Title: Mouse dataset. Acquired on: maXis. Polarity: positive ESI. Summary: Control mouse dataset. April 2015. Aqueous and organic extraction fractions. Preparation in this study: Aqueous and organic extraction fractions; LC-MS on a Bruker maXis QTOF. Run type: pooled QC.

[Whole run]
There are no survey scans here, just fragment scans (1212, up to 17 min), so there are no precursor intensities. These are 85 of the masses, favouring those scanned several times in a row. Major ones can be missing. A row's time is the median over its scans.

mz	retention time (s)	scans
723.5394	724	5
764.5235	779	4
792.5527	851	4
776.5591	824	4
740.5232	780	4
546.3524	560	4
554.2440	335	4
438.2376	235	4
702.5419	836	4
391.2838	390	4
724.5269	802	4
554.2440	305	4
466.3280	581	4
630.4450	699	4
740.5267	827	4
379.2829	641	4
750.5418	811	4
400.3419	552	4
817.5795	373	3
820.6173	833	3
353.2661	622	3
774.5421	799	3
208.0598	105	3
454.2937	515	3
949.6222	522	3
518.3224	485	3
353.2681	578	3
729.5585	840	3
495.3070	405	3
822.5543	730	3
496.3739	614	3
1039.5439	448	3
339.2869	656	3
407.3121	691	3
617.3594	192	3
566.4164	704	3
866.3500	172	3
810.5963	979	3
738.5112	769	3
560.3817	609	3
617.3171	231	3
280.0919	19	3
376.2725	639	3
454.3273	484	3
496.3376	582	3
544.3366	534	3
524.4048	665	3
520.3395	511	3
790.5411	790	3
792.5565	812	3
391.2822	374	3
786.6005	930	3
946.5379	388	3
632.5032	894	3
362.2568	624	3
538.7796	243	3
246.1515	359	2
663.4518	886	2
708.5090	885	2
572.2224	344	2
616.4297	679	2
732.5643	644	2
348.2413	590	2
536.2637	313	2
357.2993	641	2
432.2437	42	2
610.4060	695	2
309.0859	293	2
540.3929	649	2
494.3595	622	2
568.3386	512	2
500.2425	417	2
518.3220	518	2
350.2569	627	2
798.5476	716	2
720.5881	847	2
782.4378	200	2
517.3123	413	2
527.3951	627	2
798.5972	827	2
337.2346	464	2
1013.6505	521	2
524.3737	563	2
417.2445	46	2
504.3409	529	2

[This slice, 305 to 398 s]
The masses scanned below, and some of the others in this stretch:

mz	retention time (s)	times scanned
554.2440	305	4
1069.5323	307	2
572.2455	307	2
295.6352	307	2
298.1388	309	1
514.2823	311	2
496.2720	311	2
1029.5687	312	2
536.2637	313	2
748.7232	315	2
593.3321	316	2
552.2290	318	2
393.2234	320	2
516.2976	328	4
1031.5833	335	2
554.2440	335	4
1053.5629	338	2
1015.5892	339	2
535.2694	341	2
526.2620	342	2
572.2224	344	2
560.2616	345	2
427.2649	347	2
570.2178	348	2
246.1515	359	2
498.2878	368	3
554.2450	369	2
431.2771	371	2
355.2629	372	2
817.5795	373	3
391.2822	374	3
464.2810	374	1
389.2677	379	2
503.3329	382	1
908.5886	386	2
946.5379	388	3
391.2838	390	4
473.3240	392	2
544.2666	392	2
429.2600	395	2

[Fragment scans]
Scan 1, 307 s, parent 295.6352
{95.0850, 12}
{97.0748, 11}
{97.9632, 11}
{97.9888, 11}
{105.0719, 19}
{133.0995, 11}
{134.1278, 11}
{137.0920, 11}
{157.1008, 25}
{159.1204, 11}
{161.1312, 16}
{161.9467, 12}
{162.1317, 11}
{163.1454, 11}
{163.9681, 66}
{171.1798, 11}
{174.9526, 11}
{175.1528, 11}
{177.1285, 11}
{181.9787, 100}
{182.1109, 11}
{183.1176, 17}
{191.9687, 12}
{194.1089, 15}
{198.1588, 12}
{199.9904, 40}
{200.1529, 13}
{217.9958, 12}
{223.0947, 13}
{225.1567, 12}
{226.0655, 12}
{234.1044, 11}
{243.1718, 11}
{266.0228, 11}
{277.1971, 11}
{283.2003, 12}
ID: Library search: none. No confident formula. By mass alone: 95.0850 C7H11+.

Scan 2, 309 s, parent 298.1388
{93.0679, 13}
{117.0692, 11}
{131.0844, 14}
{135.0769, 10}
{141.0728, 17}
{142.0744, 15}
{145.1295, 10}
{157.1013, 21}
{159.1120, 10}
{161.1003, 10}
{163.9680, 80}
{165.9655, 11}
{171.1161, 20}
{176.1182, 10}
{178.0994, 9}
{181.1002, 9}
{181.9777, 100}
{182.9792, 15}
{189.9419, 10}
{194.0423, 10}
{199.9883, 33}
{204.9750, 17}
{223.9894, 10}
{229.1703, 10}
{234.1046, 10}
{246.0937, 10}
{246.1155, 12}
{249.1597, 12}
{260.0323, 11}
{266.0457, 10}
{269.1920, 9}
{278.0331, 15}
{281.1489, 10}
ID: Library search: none. No confident formula. By mass alone: 171.1161 C13H15+, 157.1013 C12H13+, 117.0692 C9H9+.

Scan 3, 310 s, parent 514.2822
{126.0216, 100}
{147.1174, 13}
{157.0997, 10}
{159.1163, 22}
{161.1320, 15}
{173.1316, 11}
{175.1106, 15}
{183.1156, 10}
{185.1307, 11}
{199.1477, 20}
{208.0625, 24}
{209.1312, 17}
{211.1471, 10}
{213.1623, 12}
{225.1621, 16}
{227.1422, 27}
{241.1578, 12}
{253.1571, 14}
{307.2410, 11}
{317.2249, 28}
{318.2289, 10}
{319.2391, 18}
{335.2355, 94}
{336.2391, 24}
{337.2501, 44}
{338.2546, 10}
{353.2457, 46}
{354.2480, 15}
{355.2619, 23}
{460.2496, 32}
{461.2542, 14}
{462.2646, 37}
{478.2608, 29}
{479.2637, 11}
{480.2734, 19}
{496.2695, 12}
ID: Assigned product ions: 335.2355 C24H31O+, 126.0216 C2H8NO3S+. Composition C26H44NO7S+; not identified further. Estimated probability 0.99.

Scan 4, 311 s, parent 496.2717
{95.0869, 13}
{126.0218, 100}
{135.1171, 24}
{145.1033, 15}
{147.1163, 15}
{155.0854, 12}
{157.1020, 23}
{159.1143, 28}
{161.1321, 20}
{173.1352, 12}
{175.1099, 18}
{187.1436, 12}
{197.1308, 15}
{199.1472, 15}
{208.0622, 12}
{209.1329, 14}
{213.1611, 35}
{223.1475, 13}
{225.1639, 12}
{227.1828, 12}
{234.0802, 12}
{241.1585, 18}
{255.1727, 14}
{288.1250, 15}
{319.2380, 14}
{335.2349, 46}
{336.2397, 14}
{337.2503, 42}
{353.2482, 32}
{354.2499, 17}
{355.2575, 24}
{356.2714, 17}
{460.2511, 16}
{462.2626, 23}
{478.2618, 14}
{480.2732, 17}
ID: Peaks explained: 337.2503 C24H33O+, 335.2349 C24H31O+, 175.1099 C12H15O+, 161.1321 C12H17+, 135.1171 C10H15+, 126.0218 C2H8NO3S+. Level 3: related to the [M+H-2H2O]+ ion of taurohyocholic acid, CC(CCC(=O)NCCS(=O)(=O)O)C1CCC2C3C(O)C(O)C4CC(O)CCC4(C)C3CCC12C, with +O (+15.9949 Da). That gives C26H42NO6S+. The formula is firmer than the structure.

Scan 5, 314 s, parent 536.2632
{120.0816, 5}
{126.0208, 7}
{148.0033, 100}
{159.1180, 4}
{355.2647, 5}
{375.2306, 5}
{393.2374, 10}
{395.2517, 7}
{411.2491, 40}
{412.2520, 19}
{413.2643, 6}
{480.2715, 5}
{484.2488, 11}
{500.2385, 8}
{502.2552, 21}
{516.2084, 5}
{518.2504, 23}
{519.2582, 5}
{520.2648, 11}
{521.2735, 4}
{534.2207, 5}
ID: Assigned ions: 518.2504 C26H41NNaO6S+, 411.2491 C24H36NaO4+, 395.2517 C24H36NaO3+, 126.0208 C2H8NO3S+. [M+Na]+ of C26H43NO7S; a weak lead is CC(CCC(=O)NCCS(=O)(=O)O)C1CCC2C3C(O)CC4CC(O)CCC4(C)C3CC(=O)C12C or something close to it. Estimated probability 0.59.

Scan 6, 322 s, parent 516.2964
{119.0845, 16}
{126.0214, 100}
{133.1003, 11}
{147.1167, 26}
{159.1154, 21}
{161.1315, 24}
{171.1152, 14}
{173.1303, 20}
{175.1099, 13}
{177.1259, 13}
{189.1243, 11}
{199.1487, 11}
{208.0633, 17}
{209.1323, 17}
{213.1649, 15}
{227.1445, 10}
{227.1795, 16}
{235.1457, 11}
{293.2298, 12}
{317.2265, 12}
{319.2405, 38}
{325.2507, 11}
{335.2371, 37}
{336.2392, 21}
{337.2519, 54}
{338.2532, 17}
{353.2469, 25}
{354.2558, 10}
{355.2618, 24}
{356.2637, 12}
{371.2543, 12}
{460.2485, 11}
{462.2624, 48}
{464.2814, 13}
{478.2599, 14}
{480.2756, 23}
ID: Assigned product ions: 337.2519 C24H33O+, 319.2405 C24H31+, 147.1167 C11H15+, 126.0214 C2H8NO3S+. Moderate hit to taurohyocholic acid, CC(CCC(=O)NCCS(=O)(=O)O)C1CCC2C3C(O)C(O)C4CC(O)CCC4(C)C3CCC12C; C26H45NO7S as [M+H]+. The formula is firmer than the structure.

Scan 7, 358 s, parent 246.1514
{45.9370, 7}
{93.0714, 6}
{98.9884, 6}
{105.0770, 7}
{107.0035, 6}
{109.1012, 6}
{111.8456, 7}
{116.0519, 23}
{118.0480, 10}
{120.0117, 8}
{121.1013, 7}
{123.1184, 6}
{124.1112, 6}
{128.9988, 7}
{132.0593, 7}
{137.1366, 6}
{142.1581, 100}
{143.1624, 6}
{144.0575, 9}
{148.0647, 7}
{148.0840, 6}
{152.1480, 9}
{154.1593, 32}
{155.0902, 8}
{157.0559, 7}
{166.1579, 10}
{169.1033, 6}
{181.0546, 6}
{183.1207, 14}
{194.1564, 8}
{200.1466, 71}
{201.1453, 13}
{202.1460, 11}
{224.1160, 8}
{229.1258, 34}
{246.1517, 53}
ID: Assigned product ions: 200.1466 C11H22NS+, 142.1581 C9H20N+. Best ion formula, uncertain: C12H24NO2S+. Estimated probability 0.78.

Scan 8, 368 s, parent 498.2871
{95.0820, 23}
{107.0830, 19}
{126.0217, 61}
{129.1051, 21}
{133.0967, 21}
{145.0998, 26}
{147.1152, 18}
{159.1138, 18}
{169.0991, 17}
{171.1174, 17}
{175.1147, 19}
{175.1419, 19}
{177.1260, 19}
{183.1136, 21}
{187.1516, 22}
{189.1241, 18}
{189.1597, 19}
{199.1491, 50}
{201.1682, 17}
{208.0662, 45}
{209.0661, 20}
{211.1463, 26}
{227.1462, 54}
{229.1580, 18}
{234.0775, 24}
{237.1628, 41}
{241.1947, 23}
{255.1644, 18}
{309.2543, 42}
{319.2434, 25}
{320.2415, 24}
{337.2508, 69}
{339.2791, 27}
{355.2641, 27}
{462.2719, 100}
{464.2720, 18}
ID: Assigned ions: 337.2508 C24H33O+, 126.0217 C2H8NO3S+. Composition C26H44NO6S+; not identified further.

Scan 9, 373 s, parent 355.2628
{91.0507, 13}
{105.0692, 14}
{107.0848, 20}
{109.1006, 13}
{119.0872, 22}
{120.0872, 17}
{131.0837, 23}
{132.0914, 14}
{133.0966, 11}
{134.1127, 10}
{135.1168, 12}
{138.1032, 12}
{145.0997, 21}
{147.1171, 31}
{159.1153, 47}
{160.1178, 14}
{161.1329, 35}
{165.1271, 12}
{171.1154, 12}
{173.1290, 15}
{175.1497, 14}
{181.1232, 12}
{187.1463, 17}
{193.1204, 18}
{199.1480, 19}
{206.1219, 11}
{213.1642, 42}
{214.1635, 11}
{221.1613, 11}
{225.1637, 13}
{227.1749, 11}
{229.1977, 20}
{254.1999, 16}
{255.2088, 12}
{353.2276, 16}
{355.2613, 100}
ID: Fragments: 213.1642 C16H21+, 161.1329 C12H17+, 159.1153 C12H15+, 147.1171 C11H15+, 145.0997 C11H13+, 107.0848 C8H11+. Composition C24H35O2+; not identified further. Possibly formed in the source. Estimated probability 0.98.

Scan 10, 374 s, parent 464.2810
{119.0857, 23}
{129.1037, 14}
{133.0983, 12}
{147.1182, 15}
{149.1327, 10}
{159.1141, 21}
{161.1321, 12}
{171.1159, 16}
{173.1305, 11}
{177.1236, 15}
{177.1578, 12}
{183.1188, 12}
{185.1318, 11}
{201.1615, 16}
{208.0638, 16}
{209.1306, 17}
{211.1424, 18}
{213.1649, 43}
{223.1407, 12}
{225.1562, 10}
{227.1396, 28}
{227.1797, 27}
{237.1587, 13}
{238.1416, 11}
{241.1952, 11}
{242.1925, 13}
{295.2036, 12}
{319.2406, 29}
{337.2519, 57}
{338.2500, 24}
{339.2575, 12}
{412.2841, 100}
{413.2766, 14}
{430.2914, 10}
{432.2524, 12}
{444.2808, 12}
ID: Assigned ions: 338.2500 C20H36NOS+, 337.2519 C24H33O+, 319.2406 C24H31+, 227.1797 C17H23+, 213.1649 C13H25S+, 119.0857 C9H11+. Best ion formula, uncertain: C26H42NO4S+. Estimated probability 0.72.

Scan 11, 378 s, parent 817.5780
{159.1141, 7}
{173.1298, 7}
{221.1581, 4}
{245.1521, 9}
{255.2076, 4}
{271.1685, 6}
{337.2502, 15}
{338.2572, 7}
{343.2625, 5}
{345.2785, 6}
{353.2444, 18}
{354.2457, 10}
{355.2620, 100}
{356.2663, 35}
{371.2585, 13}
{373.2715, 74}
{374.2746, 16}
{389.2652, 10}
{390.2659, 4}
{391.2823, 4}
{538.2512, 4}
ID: Assigned ions: 373.2715 C24H37O3+, 355.2620 C24H35O2+, 353.2444 C24H33O2+, 337.2502 C24H33O+. Composition C48H81O10+; not identified further. Estimated probability 1.00.

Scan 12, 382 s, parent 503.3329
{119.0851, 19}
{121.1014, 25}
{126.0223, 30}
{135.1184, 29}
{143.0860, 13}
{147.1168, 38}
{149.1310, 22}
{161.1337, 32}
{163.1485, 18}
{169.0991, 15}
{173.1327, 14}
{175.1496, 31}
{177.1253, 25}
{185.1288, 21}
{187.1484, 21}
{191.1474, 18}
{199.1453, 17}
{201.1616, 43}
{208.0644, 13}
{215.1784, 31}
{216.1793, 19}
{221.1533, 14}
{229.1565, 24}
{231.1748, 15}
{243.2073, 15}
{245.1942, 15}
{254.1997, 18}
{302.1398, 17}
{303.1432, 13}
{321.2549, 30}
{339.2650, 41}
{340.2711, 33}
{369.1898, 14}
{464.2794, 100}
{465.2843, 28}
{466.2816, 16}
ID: Best ion formula, uncertain: C30H47O6+. This scan alone may not settle the call. Much of the strong signal is not assigned to this ion.

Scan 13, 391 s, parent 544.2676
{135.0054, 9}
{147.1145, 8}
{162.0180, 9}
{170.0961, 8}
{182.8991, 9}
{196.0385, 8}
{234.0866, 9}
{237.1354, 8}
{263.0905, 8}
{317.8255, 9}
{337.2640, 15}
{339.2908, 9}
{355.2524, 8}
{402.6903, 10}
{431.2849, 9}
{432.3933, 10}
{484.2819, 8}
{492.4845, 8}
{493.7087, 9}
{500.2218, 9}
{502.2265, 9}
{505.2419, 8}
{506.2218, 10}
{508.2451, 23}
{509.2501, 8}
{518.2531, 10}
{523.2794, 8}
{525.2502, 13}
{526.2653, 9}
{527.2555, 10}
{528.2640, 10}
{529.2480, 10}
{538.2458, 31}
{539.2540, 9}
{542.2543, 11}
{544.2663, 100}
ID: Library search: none. No confident formula. Mass differences fit 2 H2O to 508.2451. By mass alone: 170.0961 C12H12N+.

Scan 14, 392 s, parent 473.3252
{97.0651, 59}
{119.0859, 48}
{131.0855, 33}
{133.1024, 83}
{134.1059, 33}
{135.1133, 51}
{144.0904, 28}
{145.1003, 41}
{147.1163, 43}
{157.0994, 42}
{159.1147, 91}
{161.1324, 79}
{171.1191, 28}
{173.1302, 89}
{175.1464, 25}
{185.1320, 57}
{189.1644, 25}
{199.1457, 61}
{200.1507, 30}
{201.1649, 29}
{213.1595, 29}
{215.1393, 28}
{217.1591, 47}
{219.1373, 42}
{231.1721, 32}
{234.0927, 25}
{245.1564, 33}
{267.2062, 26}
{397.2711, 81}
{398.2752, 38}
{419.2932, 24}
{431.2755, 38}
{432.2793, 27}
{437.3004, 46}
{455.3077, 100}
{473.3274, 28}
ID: Fragment formulas: 397.2711 C26H37O3+, 161.1324 C12H17+, 97.0651 C6H9O+. Composition C29H45O5+; not identified further.

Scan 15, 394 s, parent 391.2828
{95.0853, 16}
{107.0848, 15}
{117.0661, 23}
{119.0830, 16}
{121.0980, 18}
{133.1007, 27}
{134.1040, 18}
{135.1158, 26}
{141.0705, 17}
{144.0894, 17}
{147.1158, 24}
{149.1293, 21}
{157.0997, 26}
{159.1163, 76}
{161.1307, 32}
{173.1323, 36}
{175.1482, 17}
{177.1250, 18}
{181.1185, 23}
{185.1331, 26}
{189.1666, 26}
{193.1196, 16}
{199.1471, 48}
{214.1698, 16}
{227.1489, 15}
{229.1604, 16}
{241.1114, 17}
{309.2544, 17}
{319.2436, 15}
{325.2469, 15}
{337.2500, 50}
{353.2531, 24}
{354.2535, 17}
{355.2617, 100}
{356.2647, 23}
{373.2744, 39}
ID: Peaks explained: 373.2744 C24H37O3+, 355.2617 C24H35O2+, 337.2500 C24H33O+, 199.1471 C15H19+, 173.1323 C13H17+, 159.1163 C12H15+. Likely Muricholic acid, CC(CCC(=O)O)C1CCC2C3C(O)C(O)C4CC(O)CCC4(C)C3CCC12C or a close isomer (C24H40O5, [M+H-H2O]+). Estimated probability 0.83. Likely class: Steroids and steroid derivatives.
Possible structures (probability): Muricholic acid, CC(CCC(=O)O)C1CCC2C3C(O)C(O)C4CC(O)CCC4(C)C3CCC12C as [M+H-H2O]+ 0.42; CC(CCC(=O)O)C1CCC2C3CC(=O)C4CC(O)CCC4(C)C3CCC12C as [M+H]+ 0.14; 3a,7k-chenodeoxy-cholic-acid, CC(CCC(=O)O)C1CCC2C3C(=O)CC4CC(O)CCC4(C)C3CCC12C as [M+H]+ 0.13; 3beta,19-Dihydroxychol-5-en-24-oic Acid, CC(CCC(=O)O)C1CCC2C3CC=C4CC(O)CCC4(CO)C3CCC12C as [M+H]+ 0.04; something else 0.27

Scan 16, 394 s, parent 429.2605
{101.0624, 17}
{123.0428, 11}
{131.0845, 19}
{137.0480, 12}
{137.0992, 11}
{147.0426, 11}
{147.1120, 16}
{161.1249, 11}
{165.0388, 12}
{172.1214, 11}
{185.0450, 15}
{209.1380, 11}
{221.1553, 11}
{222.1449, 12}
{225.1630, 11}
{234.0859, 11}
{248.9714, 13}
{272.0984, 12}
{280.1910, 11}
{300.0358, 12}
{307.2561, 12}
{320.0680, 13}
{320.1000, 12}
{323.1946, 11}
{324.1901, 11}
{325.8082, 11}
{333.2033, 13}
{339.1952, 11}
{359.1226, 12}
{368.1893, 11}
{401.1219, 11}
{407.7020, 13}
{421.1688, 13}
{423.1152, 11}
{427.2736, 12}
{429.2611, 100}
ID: Best ion formula, uncertain: C24H38NaO5+. This ion alone may not settle the call.

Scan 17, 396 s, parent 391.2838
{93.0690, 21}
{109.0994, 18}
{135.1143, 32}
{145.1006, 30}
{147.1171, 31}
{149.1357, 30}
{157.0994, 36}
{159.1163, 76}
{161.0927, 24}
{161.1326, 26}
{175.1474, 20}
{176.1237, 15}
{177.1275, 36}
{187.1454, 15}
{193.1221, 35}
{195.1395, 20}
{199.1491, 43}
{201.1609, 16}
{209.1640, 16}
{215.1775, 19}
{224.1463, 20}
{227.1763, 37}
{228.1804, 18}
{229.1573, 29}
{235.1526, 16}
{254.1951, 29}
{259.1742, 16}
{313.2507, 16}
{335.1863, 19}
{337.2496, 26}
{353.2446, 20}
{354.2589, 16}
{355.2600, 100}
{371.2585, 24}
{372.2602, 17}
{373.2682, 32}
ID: Fragment formulas: 355.2600 C24H35O2+, 193.1221 C12H17O2+, 177.1275 C12H17O+, 159.1163 C12H15+. Likely Muricholic acid, CC(CCC(=O)O)C1CCC2C3C(O)C(O)C4CC(O)CCC4(C)C3CCC12C or a close isomer (C24H40O5, [M+H-H2O]+).

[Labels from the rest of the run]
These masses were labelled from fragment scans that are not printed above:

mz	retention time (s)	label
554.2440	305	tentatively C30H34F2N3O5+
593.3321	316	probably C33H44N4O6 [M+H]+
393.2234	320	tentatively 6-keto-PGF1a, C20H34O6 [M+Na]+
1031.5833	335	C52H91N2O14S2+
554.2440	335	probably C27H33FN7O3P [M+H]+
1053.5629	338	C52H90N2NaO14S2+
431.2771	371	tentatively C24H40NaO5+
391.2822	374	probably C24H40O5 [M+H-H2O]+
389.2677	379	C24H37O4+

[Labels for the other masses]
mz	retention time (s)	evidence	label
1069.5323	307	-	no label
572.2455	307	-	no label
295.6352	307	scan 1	no label
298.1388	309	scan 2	no label
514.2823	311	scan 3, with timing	probably [M+H]+ of the molecule that gives 536.2637 (C26H43NO7S)
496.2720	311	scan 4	C26H42NO6S+
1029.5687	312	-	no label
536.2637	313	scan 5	tentatively CC(CCC(=O)NCCS(=O)(=O)O)C1CCC2C3C(O)CC4CC(O)CCC4(C)C3CC(=O)C12C or an isomer, C26H43NO7S [M+Na]+
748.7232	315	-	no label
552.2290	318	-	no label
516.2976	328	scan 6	tentatively taurohyocholic acid or an isomer, C26H45NO7S [M+H]+
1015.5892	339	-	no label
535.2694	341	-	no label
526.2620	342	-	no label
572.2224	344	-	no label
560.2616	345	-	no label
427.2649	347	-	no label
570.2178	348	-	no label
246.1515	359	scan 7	tentatively C12H24NO2S+
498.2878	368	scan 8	probably C26H44NO6S+
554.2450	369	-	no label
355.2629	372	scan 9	C24H35O2+
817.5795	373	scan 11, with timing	probably [2M+H]+ of the molecule that gives 391.2822 (C24H40O5)
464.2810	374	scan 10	tentatively C26H42NO4S+
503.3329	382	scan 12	tentatively C30H47O6+ (the spectrum may be mixed)
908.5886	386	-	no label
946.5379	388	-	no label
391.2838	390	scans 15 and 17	likely Muricholic acid or an isomer, C24H40O5 [M+H-H2O]+
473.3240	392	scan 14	probably C29H45O5+
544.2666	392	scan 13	no label
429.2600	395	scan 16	tentatively C24H38NaO5+

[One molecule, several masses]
- At 313 s, 2 masses probably come from one molecule, tentatively CC(CCC(=O)NCCS(=O)(=O)O)C1CCC2C3C(O)CC4CC(O)CCC4(C)C3CC(=O)C12C or an isomer (C26H43NO7S): 536.2637 [M+Na]+ and 514.2823 [M+H]+.
- At 374 s, 2 masses probably come from one molecule, C24H40O5: 391.2822 [M+H-H2O]+ and 817.5795 [2M+H]+.